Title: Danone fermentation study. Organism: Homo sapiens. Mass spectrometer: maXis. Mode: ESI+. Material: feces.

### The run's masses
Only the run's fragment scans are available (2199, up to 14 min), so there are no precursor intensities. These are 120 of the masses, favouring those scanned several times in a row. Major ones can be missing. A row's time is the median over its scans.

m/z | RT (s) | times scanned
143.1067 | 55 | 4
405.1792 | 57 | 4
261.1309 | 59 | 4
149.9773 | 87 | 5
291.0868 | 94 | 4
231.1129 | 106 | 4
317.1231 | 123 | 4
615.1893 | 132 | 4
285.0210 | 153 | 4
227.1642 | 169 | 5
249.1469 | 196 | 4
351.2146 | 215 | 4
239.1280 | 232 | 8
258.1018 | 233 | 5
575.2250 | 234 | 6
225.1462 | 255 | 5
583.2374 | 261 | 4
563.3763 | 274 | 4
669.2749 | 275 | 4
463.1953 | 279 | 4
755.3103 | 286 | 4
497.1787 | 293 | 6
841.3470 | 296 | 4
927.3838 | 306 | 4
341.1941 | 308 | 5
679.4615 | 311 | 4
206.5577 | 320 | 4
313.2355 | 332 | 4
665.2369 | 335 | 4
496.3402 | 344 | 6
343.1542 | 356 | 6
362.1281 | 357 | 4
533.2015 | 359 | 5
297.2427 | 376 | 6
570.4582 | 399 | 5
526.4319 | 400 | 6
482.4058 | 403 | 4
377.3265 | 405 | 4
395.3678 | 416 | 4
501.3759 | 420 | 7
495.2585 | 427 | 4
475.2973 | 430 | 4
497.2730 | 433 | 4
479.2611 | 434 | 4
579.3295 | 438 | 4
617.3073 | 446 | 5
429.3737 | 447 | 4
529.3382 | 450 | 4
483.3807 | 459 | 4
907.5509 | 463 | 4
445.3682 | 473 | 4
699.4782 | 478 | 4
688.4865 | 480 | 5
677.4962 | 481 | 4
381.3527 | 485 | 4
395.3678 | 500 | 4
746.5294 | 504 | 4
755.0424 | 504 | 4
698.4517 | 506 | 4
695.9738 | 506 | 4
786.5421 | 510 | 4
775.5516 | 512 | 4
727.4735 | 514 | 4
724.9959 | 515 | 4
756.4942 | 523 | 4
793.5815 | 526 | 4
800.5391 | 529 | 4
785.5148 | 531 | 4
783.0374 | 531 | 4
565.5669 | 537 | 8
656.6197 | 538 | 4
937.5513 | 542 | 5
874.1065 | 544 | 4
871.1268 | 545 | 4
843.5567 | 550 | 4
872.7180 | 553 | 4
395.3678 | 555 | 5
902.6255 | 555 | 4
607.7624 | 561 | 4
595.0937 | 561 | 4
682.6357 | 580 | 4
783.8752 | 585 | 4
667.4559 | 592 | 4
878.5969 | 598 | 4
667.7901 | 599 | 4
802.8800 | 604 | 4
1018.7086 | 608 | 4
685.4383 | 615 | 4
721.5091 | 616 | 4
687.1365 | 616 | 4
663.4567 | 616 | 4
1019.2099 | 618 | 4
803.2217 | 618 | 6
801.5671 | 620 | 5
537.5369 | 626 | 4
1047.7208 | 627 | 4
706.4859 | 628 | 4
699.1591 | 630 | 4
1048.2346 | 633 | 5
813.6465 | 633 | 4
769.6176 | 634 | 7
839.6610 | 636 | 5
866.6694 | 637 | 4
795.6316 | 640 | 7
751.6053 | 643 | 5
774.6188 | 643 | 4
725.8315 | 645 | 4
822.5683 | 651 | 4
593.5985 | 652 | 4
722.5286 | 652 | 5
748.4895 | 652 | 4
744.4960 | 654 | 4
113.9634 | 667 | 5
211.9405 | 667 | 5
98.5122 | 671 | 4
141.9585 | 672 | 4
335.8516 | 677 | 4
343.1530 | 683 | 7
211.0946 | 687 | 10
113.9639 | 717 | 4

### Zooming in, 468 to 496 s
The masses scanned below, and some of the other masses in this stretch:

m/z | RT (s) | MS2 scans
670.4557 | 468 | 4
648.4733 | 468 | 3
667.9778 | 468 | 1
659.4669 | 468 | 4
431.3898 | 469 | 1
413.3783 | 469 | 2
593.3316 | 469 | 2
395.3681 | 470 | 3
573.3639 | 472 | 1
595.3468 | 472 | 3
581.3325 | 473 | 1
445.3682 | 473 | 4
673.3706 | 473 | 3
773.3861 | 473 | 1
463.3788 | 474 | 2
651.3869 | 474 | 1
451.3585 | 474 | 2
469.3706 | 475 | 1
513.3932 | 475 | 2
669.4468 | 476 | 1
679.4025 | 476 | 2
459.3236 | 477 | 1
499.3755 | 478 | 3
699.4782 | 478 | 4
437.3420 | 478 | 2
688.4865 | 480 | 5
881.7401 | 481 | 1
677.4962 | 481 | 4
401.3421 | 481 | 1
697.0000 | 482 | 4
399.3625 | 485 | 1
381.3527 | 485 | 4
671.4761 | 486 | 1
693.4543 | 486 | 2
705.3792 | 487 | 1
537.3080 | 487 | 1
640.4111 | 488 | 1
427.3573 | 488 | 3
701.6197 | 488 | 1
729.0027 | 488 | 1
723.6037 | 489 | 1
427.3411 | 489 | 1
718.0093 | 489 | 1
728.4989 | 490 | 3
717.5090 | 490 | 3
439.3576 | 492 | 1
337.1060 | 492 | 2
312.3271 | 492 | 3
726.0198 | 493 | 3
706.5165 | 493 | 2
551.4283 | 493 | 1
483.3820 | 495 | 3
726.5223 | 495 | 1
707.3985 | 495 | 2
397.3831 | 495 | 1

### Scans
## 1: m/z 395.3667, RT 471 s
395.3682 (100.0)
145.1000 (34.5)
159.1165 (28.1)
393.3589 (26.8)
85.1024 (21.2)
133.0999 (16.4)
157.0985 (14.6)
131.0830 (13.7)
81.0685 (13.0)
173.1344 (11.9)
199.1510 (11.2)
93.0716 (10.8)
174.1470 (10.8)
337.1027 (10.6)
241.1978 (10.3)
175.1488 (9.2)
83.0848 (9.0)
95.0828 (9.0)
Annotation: Tentative composition C29H47+.

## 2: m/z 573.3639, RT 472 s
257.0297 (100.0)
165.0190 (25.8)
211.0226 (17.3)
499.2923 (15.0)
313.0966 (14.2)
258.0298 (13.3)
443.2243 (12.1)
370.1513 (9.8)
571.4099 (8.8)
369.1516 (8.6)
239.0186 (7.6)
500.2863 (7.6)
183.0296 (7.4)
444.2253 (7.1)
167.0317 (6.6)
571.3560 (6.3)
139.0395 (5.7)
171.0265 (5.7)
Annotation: C30H53O10+; most likely C30H52O10 as [M+H]+. No structure assigned.
Fragment ions: 499.2923 = C26H43O9+ loss of C4H10O; 257.0297 = C10H9O8+; 239.0186 = C10H7O7+; 211.0226 = C9H7O6+; 183.0296 = C8H7O5+; 165.0190 = C8H5O4+; 139.0395 = C7H7O3+

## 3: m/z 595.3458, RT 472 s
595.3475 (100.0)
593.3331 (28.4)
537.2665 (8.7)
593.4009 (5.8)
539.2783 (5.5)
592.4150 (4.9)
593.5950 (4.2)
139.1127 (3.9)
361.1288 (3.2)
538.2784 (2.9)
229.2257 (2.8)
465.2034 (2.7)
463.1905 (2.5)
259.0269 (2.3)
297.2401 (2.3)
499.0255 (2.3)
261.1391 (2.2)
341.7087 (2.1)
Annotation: Comes out with scan 2, and the two masses fit one molecule, C30H52O10, as [M+H]+ there and [M+Na]+ here. So this ion is probably C30H52NaO10+.

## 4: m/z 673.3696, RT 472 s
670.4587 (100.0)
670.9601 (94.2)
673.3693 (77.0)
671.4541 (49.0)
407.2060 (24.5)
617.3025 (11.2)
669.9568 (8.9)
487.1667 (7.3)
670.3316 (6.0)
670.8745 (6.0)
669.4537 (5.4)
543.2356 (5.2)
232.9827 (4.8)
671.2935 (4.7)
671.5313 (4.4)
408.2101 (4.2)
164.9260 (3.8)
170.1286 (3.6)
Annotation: Tentative composition C39H54NaO8+. This ion alone may not settle the call. Some main peaks are unassigned, so the spectrum may be mixed.

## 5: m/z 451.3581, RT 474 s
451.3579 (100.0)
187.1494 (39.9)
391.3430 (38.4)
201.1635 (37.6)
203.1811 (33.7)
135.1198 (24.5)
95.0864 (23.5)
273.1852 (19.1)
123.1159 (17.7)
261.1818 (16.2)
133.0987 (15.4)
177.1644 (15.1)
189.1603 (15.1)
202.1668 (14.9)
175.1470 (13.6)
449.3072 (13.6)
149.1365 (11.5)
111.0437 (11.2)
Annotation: Tentative composition C31H47O2+.

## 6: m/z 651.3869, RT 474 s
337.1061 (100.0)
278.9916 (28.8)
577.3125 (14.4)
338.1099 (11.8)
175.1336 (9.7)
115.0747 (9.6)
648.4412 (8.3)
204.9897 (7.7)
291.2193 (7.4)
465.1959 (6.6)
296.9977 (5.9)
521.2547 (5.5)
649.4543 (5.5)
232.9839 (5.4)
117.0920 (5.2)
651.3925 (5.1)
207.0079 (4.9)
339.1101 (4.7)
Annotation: Tentative composition C39H55O8+. A better scan would help confirm this.
Fragment ions: 651.3925 = C39H55O8+ precursor; 577.3125 = C35H45O7+ loss of C4H10O; 521.2547 = C31H37O7+; 337.1061 = C20H17O5+; 175.1336 = C9H19O3+; 115.0747 = C6H11O2+

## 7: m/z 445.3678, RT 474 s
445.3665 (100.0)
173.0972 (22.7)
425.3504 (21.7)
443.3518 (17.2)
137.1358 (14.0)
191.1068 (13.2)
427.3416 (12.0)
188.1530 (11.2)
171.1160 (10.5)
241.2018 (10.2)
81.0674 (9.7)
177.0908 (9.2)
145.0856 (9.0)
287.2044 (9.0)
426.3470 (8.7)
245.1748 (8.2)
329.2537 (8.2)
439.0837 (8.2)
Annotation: Tentative composition C29H49O3+.

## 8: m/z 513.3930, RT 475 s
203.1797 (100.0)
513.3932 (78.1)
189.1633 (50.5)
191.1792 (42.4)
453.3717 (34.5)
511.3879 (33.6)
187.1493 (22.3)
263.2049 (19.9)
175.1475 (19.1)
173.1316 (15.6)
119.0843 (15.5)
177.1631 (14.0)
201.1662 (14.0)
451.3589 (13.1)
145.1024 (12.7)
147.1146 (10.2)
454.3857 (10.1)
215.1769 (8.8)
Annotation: The ion is C33H53O4+. Class: Prenol lipids.
Fragment ions: 453.3717 = C31H49O2+ loss of C2H4O2; 451.3589 = C31H47O2+ loss of C2H6O2; 203.1797 = C15H23+; 191.1792 = C14H23+; 189.1633 = C14H21+; 177.1631 = C13H21+; 175.1475 = C13H19+; 173.1316 = C13H17+

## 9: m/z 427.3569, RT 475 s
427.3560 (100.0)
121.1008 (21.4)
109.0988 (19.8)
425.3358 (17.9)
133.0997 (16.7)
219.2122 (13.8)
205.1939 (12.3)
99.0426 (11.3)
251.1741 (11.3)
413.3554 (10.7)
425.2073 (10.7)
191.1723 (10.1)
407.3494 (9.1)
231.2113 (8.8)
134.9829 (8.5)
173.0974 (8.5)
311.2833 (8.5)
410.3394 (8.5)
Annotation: Tentative composition C29H47O2+.

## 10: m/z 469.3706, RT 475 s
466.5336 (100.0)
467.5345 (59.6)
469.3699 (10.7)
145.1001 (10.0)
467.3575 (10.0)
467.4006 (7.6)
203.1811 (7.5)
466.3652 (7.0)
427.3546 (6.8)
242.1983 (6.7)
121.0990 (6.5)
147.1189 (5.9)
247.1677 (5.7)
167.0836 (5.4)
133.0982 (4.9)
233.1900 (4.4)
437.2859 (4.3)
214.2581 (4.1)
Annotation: Tentative composition C31H49O3+. A better scan would help confirm this. Some main peaks are unassigned, so the spectrum may be mixed.

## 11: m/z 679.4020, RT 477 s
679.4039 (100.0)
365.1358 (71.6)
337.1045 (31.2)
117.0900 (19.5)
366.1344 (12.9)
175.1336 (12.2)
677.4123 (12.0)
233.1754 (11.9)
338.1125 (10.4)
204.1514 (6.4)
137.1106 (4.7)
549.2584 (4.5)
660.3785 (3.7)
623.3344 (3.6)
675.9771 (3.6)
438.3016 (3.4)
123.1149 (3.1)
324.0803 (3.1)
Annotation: Tentative composition C37H59O11+. A better scan would help confirm this.
Fragment ions: 679.4039 = C37H59O11+ precursor; 365.1358 = C22H21O5+; 338.1125 = C20H18O5+•; 233.1754 = C12H25O4+; 175.1336 = C9H19O3+; 117.0900 = C6H13O2+

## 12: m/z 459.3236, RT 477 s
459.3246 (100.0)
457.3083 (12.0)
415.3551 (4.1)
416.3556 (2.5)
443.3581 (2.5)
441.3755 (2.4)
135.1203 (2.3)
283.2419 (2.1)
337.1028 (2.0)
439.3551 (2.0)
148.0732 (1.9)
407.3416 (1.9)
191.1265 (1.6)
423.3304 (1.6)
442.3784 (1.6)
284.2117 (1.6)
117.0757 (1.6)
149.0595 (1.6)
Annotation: Tentative composition C30H44NaO2+. This ion alone may not settle the call.

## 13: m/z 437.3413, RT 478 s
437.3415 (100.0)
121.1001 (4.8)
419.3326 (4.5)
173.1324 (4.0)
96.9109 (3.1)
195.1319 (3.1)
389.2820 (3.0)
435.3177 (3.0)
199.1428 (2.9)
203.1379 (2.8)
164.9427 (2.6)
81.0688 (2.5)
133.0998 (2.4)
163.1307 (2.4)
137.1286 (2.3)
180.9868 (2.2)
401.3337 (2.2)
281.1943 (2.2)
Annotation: Tentative composition C30H45O2+.

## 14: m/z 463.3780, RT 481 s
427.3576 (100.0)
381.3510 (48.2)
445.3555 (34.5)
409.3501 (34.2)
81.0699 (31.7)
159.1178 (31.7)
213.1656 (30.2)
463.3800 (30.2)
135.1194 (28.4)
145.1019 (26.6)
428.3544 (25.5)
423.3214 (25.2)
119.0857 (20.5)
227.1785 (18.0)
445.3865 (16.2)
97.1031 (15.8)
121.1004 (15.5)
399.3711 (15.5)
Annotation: Tentative composition C29H51O4+.

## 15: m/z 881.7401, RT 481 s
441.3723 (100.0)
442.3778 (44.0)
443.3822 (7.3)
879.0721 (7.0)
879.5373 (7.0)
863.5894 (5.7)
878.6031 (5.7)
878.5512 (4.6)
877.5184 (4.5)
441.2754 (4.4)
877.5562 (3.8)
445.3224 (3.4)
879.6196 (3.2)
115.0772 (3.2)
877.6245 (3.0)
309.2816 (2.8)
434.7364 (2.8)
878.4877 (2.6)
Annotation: Tentative composition C60H97O4+. Class: Prenol lipids.
Fragment ions: 441.3723 = C30H49O2+

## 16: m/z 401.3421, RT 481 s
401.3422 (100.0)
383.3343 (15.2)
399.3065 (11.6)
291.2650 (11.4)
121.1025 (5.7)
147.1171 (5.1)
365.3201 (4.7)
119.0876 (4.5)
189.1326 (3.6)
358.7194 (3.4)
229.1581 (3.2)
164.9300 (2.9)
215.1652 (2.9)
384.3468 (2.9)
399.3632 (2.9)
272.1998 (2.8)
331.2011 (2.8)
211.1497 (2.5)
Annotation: Tentative composition C27H45O2+.

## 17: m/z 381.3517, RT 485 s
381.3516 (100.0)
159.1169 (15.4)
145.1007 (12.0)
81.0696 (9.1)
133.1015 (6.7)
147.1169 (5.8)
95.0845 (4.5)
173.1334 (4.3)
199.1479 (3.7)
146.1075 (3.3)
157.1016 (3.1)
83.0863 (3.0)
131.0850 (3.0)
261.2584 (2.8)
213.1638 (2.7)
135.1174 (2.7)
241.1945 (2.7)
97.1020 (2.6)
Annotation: The ion is C28H45+. Class: Steroids and steroid derivatives.
Fragment ions: 381.3516 = C28H45+ precursor; 261.2584 = C19H33+; 241.1945 = C18H25+; 213.1638 = C16H21+; 199.1479 = C15H19+; 159.1169 = C12H15+; 157.1016 = C12H13+; 147.1169 = C11H15+; 145.1007 = C11H13+; 135.1174 = C10H15+; 133.1015 = C10H13+; 131.0850 = C10H11+; 97.1020 = C7H13+; 95.0845 = C7H11+; 83.0863 = C6H11+; 81.0696 = C6H9+

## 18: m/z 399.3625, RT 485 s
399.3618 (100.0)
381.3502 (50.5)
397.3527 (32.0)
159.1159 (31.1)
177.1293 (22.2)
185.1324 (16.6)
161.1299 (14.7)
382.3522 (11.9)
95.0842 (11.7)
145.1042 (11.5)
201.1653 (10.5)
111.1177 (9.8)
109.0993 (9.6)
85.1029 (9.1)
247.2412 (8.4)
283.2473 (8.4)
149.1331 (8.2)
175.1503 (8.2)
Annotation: The ion is C28H47O+.

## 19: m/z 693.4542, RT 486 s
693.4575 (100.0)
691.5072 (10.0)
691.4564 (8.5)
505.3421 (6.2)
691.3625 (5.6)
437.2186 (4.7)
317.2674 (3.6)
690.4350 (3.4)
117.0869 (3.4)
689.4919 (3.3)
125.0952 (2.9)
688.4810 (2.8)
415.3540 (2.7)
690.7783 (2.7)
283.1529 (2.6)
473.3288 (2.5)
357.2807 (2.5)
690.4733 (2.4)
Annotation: The ion is C37H66NaO10+. A better scan would help confirm this.

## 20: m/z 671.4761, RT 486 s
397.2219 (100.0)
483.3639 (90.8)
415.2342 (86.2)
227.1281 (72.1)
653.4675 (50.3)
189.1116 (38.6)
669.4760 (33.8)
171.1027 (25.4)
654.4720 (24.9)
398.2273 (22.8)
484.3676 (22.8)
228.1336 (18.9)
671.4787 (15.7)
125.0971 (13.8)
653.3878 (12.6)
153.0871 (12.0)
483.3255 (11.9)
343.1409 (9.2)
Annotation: Tentative composition C37H67O10+.
Fragment ions: 671.4787 = C37H67O10+ precursor; 415.2342 = C21H35O8+; 397.2219 = C21H33O7+; 227.1281 = C12H19O4+; 189.1116 = C9H17O4+

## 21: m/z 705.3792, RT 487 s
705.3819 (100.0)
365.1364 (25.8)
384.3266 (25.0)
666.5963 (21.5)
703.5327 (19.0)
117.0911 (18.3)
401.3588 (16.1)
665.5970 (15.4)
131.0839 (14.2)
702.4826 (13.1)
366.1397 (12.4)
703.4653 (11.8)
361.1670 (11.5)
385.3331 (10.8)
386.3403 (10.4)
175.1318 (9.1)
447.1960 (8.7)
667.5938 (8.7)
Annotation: Tentative composition C36H58NaO12+. A better scan would help confirm this.

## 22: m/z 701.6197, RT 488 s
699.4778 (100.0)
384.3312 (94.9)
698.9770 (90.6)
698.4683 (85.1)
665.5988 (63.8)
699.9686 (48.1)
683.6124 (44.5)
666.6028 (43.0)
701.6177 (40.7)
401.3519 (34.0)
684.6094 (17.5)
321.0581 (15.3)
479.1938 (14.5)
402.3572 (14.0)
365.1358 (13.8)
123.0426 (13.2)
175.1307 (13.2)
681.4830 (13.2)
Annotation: The ion is C44H81N2O4+. A better scan would help confirm this.

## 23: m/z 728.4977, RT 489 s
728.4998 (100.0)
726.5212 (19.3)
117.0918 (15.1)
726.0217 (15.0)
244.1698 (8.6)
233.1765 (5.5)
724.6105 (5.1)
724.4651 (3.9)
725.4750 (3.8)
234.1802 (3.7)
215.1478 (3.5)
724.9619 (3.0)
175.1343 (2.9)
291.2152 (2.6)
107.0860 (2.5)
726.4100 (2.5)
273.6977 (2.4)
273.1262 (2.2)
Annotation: Small ions: 117.0918 C6H13O2+, 107.0860 C8H11+. Formula: undetermined. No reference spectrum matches.

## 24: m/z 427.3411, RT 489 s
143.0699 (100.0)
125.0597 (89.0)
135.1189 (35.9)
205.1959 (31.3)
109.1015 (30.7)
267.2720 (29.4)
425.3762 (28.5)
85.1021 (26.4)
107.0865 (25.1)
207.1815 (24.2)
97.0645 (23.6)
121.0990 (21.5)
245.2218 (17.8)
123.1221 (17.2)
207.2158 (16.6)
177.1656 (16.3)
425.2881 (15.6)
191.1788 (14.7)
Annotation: Tentative composition C25H47O5+.

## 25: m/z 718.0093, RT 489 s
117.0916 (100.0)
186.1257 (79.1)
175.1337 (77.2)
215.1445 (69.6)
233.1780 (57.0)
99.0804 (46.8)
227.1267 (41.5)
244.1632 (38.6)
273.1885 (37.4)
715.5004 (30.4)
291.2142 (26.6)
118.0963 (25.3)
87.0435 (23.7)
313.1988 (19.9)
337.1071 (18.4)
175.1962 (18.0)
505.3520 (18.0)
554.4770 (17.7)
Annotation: Small ions: 117.0916 C6H13O2+, 99.0804 C6H11O+, 87.0435 C4H7O2+. Formula: undetermined. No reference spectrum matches.

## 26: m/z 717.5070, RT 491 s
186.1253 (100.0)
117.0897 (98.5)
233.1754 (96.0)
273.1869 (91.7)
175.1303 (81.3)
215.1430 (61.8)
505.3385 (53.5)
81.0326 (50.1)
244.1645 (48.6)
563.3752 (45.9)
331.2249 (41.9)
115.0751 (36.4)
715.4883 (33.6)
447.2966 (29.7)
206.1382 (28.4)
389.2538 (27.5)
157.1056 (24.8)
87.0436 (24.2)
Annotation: Small ions: 87.0436 C4H7O2+. Formula: undetermined. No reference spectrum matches.

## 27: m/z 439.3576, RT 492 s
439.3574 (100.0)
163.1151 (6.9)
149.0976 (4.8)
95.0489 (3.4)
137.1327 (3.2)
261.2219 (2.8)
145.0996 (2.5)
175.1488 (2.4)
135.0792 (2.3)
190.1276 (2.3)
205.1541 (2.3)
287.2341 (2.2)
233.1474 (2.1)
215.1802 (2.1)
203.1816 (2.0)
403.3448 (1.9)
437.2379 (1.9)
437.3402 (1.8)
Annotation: Tentative composition C30H47O2+.

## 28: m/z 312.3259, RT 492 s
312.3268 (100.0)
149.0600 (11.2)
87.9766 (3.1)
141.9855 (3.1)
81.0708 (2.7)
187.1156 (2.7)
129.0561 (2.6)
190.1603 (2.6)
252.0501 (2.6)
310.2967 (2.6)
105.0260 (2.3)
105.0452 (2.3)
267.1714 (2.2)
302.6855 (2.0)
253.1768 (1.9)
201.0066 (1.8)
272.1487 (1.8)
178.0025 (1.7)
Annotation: Tentative composition C20H42NO+. A better scan would help confirm this.

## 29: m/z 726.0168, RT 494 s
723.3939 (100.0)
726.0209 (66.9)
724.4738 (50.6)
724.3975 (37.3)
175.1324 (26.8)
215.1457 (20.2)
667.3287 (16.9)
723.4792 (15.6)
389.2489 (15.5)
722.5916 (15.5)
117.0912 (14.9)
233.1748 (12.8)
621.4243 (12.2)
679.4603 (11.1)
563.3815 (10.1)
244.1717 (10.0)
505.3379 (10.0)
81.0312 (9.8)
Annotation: Small ions: 117.0912 C6H13O2+. Formula: undetermined. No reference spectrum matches.

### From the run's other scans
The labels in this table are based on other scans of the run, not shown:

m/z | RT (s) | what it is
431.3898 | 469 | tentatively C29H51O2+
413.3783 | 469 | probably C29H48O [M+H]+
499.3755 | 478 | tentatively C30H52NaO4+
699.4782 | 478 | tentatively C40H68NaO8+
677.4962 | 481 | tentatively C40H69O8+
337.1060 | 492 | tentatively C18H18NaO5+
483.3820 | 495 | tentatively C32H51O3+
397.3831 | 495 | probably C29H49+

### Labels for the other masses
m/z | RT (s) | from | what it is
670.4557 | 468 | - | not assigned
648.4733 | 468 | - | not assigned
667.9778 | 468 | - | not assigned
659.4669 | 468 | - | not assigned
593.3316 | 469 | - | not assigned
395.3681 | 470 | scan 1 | tentatively C29H47+
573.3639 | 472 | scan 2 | probably C30H52O10 [M+H]+
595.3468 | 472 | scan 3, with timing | probably [M+Na]+ of the molecule that gives 573.3639 (C30H52O10)
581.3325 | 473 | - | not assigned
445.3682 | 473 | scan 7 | tentatively C29H49O3+
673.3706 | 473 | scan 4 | tentatively C39H54NaO8+ (the spectrum may be mixed)
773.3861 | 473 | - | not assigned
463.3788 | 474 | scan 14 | tentatively C29H51O4+
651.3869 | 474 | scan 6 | tentatively C39H55O8+
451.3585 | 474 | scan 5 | tentatively C31H47O2+
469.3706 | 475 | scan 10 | tentatively C31H49O3+ (the spectrum may be mixed)
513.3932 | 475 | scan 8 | C33H53O4+
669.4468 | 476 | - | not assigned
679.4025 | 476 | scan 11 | tentatively C37H59O11+
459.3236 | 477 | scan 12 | tentatively C30H44NaO2+
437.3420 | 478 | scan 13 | tentatively C30H45O2+
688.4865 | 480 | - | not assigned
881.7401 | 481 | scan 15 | tentatively C60H97O4+
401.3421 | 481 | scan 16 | tentatively C27H45O2+
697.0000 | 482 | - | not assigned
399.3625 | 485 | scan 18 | probably C28H47O+
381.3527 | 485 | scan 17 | C28H45+
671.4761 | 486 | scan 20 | tentatively C37H67O10+
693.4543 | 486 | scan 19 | probably C37H66NaO10+
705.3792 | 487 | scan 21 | tentatively C36H58NaO12+
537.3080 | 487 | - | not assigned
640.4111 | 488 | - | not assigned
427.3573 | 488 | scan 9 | tentatively C29H47O2+
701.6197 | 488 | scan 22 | probably C44H81N2O4+
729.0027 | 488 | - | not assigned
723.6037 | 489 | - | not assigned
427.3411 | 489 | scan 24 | tentatively C25H47O5+
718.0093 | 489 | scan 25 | not assigned
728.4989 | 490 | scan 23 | not assigned
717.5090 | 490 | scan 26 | not assigned
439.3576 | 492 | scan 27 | tentatively C30H47O2+
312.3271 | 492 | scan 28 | tentatively C20H42NO+
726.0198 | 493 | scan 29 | not assigned
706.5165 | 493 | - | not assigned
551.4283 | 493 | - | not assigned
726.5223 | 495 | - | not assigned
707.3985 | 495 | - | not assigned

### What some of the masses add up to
- At 472 s, 2 masses probably come from one molecule, C30H52O10: 573.3639 [M+H]+ and 595.3468 [M+Na]+.